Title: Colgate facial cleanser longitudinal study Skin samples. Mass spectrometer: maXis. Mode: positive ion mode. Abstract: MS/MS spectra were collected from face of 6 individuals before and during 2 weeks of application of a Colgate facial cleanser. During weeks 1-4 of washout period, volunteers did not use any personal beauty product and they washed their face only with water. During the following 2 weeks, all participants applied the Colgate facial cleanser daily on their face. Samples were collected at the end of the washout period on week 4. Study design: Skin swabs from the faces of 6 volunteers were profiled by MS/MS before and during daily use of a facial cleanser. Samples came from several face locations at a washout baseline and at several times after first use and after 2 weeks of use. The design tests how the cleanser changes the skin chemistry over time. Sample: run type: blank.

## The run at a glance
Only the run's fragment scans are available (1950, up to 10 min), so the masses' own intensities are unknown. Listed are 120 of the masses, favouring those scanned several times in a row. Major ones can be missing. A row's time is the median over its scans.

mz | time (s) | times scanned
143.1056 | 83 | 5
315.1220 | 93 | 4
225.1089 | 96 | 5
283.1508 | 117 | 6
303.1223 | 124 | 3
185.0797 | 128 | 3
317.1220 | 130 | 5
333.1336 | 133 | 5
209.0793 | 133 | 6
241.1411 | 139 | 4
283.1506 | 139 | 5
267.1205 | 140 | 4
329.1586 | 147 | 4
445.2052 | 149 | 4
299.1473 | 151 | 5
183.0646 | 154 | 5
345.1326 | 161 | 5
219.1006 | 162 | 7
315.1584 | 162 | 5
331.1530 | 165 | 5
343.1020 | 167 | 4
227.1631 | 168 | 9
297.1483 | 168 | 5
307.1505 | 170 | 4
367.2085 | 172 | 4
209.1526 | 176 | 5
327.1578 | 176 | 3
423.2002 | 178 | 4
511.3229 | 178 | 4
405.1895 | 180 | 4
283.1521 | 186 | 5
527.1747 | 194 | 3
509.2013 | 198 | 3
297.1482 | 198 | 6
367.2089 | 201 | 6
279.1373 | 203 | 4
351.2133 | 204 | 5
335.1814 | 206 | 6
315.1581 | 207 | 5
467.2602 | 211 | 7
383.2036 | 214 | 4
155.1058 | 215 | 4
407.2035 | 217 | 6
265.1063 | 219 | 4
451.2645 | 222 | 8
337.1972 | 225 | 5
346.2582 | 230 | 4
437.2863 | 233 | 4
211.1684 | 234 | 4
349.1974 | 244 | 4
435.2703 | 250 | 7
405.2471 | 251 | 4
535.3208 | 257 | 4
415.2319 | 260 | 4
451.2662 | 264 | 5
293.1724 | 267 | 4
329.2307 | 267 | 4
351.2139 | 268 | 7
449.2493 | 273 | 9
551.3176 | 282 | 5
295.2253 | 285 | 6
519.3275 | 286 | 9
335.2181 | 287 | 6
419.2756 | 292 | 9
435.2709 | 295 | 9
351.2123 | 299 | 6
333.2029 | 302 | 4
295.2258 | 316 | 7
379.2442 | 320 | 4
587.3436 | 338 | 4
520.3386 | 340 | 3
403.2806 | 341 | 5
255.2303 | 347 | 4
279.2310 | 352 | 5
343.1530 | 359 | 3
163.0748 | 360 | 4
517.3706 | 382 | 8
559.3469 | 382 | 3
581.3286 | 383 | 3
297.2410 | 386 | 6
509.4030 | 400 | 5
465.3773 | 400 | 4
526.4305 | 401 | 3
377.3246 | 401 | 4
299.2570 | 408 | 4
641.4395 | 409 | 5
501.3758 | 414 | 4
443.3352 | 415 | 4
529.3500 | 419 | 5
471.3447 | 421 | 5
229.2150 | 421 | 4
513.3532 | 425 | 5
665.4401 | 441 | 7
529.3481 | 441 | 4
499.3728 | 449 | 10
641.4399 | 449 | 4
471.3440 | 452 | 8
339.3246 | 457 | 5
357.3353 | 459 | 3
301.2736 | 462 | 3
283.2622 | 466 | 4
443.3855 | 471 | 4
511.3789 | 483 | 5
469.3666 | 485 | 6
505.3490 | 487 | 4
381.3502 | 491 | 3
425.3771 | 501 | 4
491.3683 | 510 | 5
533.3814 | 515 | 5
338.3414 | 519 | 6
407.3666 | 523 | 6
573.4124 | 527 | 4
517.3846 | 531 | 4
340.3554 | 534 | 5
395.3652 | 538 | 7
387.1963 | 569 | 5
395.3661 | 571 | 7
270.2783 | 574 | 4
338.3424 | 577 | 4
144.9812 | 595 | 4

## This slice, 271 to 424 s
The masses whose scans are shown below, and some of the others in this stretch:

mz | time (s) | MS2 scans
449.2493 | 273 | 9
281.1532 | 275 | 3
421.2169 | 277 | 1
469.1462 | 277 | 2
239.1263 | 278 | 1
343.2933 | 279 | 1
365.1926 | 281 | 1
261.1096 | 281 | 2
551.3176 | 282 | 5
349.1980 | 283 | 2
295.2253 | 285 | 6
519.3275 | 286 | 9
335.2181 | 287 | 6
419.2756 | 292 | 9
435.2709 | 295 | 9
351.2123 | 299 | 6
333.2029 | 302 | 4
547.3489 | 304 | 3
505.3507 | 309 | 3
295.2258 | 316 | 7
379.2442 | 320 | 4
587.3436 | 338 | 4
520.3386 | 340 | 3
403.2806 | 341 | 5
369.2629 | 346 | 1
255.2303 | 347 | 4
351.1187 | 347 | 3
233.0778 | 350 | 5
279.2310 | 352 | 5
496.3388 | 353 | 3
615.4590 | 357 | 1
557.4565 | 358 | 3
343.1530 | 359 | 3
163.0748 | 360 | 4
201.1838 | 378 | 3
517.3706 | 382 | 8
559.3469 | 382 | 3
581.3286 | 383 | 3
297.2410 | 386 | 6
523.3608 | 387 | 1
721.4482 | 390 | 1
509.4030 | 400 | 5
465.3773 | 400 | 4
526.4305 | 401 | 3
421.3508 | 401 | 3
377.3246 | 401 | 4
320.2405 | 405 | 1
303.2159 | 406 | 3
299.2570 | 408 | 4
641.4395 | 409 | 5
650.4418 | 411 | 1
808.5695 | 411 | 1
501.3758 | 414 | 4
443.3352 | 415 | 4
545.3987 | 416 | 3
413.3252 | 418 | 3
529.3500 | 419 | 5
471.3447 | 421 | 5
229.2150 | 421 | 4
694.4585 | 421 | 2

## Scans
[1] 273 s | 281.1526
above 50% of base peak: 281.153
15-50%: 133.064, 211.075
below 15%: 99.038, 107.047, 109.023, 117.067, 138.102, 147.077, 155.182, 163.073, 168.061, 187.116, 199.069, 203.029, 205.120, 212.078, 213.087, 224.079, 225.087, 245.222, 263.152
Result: C19H21O2+; most likely C19H20O2 as [M+H]+. No structure assigned.
Peak assignments: 133.064: C9H9O+; 211.075: C14H11O2+ loss of C5H10; 281.153: C19H21O2+ precursor
Ranked candidates for C19H20O2 [M+H]+: 4-O-Methylhonokiol, C=CCc1ccc(O)c(-c2ccc(OC)c(CC=C)c2)c1: 0.31; C=CCc1c(O)cccc1Cc1cccc(O)c1CC=C: 0.08; Oc1ccc2cc1Oc1ccc(cc1)CC=CCCCC2: 0.06; something else: 0.55

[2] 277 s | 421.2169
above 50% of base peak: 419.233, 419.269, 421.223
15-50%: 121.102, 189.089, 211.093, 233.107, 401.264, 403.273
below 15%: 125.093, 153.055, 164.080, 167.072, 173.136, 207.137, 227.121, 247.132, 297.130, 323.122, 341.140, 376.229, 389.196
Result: Fragments with one fitting formula: 121.102 C9H13+. No formula scored well. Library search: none.

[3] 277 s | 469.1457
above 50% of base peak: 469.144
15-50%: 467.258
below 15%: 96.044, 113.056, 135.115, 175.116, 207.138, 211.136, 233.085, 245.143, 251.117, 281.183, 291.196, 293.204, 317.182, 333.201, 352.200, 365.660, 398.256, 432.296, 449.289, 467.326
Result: No formula scored well. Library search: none.

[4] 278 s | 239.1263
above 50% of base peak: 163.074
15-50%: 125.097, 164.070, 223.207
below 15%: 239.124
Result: Tentative composition C11H20NaO4+. A better scan would help confirm this.

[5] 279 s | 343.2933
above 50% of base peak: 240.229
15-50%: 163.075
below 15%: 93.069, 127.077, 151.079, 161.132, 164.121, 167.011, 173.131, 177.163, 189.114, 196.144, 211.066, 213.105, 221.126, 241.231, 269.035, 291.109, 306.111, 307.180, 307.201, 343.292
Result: Tentative composition C19H39N2O3+. A better scan would help confirm this. Much of the strong signal is not assigned to this ion.

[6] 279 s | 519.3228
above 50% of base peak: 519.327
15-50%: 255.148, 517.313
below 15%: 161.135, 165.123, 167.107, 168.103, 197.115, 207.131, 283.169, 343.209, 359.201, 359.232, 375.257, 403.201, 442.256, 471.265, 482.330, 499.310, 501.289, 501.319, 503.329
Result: Tentative formulas, best first: C29H47N2O4S+, score 0.09. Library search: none.

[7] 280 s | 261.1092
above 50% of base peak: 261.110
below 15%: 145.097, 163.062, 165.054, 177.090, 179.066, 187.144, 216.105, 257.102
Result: Tentative composition C13H18NaO4+.

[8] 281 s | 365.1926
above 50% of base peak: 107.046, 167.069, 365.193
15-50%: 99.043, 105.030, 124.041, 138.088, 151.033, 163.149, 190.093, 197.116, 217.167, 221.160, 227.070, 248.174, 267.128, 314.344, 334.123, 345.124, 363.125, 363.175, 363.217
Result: Fragments with one fitting formula: 163.149 C12H19+. No formula scored well. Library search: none.

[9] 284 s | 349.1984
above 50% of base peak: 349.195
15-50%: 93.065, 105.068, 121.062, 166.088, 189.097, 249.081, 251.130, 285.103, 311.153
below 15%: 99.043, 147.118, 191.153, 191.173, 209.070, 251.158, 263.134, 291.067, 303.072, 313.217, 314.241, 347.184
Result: Tentative composition C18H30NaO5+. Another ion of the same compound would help confirm this.

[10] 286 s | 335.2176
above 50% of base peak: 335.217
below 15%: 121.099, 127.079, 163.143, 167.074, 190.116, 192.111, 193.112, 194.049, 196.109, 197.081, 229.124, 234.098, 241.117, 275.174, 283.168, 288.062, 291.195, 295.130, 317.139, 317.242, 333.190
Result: Tentative composition C18H32NaO4+. A better scan would help confirm this.

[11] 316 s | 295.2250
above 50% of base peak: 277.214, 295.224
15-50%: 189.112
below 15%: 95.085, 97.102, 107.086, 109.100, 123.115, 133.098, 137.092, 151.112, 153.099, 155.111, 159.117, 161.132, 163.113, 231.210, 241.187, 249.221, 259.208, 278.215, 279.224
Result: The ion is C18H31O3+.
Peak assignments: 95.085: C7H11+; 97.102: C7H13+; 107.086: C8H11+; 123.115: C9H15+; 151.112: C10H15O+; 159.117: C12H15+; 161.132: C12H17+; 231.210: C17H27+ loss of CH2O2 + H2O; 249.221: C17H29O+ loss of CH2O2; 277.214: C18H29O2+ loss of H2O; 295.224: C18H31O3+ precursor

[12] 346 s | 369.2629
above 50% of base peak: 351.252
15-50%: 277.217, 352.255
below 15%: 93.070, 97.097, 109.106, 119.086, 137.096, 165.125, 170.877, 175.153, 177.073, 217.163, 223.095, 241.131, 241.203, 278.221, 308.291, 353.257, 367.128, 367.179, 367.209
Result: The ion is C21H37O5+.
Peak assignments: 93.070: C7H9+; 119.086: C9H11+; 137.096: C9H13O+; 277.217: C18H29O2+ loss of C3H8O3; 351.252: C21H35O4+ loss of H2O

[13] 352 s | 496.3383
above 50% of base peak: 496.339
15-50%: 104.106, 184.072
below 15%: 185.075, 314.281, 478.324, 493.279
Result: LPC 16:0, C24H50NO7P, [M+H]+; lysophosphatidylcholine by its class-specific fragments. Branching and the place of the chain on the backbone are not determined.
Peak assignments: 104.106: C5H14NO+; 184.072: C5H15NO4P+; 496.339: C24H51NO7P+ precursor

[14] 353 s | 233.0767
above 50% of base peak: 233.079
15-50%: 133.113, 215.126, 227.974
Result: Tentative composition C11H14NaO4+. A better scan would help confirm this.

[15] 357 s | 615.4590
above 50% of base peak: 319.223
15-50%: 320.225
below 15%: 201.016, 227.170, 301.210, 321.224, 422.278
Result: The ion is C36H64NaO6+.
Peak assignments: 319.223: C18H32NaO3+

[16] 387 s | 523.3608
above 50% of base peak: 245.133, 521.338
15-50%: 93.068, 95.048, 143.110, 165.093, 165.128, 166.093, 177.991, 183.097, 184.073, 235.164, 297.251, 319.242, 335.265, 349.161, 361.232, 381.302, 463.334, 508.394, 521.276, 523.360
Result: Fragments with one fitting formula: 165.128 C11H17O+. No formula scored well. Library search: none.

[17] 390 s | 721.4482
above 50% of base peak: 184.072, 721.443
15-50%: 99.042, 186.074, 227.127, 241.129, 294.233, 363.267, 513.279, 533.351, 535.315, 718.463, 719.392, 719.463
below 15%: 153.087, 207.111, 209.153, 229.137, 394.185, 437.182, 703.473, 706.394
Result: Tentative composition C36H67NO11P+. The selected precursor is its M+1 isotope peak.

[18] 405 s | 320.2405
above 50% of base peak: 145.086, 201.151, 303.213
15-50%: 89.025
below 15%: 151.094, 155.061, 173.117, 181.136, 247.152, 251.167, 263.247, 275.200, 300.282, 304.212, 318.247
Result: The ion is C16H34NO5+.
Peak assignments: 145.086: C7H13O3+; 173.117: C9H17O3+; 247.152: C12H23O5+ loss of C4H11N; 304.212: C15H30NO5+ loss of CH4

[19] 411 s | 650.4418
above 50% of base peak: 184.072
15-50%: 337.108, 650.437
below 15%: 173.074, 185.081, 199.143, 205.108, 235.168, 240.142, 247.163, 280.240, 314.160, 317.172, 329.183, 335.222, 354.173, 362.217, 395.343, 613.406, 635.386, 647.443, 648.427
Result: Tentatively the lipid PC 25:1;O (C33H64NO9P, [M+H]+). A better scan would help confirm this.
Peak assignments: 184.072: C5H15NO4P+; 185.081: C9H13O4+; 205.108: C9H17O5+; 235.168: C15H23O2+; 240.142: C9H22NO6+; 314.160: C15H24NO6+; 335.222: C20H31O4+; 650.437: C33H65NO9P+ precursor

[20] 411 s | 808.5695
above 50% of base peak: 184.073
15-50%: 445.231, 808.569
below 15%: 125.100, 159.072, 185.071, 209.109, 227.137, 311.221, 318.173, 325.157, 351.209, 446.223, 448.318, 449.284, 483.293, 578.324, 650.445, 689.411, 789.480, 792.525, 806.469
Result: C42H83NO11P+; most likely C42H82NO11P as [M+H]+. No structure assigned. Likely class: Glycerophospholipids.
Peak assignments: 184.073: C5H15NO4P+; 311.221: C18H31O4+; 448.318: C23H47NO5P+; 808.569: C42H83NO11P+ precursor
Ranked candidates: CCCCCCCCCCCCCCCC(=O)OCC(COP(=O)([O-])OCC[N+](C)(C)C)OC(=O)CCCCCCCC1OOC(CCCCCCCC)O1 as [M+H]+: 0.45; CCCCCCCCCCCCCCCC(=O)OCC(COP(=O)(O)OCC[N+](C)(C)C)OC(=O)CCCCCCCC1OOOC1CCCCCCCC as [M]+: 0.07; something else: 0.48

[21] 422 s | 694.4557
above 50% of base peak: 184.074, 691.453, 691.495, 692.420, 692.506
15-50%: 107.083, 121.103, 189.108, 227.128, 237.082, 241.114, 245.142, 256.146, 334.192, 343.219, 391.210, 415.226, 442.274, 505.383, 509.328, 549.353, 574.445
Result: No formula scored well. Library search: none.

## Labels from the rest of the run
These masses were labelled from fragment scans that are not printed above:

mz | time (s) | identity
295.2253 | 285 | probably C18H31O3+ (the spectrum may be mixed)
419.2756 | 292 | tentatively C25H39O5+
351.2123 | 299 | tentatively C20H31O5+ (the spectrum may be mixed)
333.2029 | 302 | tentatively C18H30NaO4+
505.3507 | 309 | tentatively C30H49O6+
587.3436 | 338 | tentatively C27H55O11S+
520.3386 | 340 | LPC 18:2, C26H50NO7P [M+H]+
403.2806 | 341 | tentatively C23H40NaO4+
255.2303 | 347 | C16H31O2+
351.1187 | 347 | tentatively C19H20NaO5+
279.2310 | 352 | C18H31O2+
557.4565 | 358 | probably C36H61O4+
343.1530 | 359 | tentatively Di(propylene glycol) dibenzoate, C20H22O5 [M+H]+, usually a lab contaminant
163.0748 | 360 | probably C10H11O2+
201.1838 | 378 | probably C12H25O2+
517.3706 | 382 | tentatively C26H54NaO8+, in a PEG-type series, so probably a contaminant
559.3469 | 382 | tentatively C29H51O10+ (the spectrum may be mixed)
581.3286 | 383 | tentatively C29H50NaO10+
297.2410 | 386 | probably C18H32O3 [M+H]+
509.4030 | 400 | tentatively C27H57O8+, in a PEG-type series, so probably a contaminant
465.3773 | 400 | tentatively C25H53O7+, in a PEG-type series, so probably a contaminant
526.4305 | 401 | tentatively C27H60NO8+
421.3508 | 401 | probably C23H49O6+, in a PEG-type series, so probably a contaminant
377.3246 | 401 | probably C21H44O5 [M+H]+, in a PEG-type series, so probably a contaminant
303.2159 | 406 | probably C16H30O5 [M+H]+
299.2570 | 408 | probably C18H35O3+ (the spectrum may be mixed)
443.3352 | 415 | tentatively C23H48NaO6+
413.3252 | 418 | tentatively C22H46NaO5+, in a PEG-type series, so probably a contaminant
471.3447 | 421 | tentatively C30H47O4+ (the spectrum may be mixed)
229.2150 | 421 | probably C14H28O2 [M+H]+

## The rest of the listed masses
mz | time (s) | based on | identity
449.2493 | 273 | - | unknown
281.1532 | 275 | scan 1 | probably C19H20O2 [M+H]+
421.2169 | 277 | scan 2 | unknown
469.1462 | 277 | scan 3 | unknown
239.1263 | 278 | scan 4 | tentatively C11H20NaO4+
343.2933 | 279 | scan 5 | tentatively C19H39N2O3+ (the spectrum may be mixed)
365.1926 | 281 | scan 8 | unknown
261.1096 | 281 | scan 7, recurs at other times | tentatively C13H18NaO4+ (perhaps background, or a peak's tail)
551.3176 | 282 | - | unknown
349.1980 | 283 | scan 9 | tentatively C18H30NaO5+
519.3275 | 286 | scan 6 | unknown
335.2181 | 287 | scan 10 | tentatively C18H32NaO4+
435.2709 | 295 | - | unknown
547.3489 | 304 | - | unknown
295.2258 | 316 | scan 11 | C18H31O3+
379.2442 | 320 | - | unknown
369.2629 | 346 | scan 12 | C21H37O5+
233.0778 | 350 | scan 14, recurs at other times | tentatively C11H14NaO4+ (perhaps background, or a peak's tail)
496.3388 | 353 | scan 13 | LPC 16:0, C24H50NO7P [M+H]+
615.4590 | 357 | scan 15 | C36H64NaO6+
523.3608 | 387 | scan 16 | unknown
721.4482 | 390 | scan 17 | perhaps an isotope peak of C36H67NO11P+
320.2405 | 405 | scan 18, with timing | probably [M+NH4]+ of the molecule that gives 303.2159 (C16H30O5)
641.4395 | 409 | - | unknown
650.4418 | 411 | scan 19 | tentatively PC 25:1;O, C33H64NO9P [M+H]+
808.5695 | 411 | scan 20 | probably C42H82NO11P [M+H]+
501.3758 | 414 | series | likely an ethoxylated polymer, in a series 44.026 Da apart in neutral mass
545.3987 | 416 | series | likely an ethoxylated polymer, in a series 44.026 Da apart in neutral mass
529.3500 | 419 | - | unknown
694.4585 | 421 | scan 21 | unknown

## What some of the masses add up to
- At 406 s, 2 masses probably come from one molecule, C16H30O5: 303.2159 [M+H]+ and 320.2405 [M+NH4]+.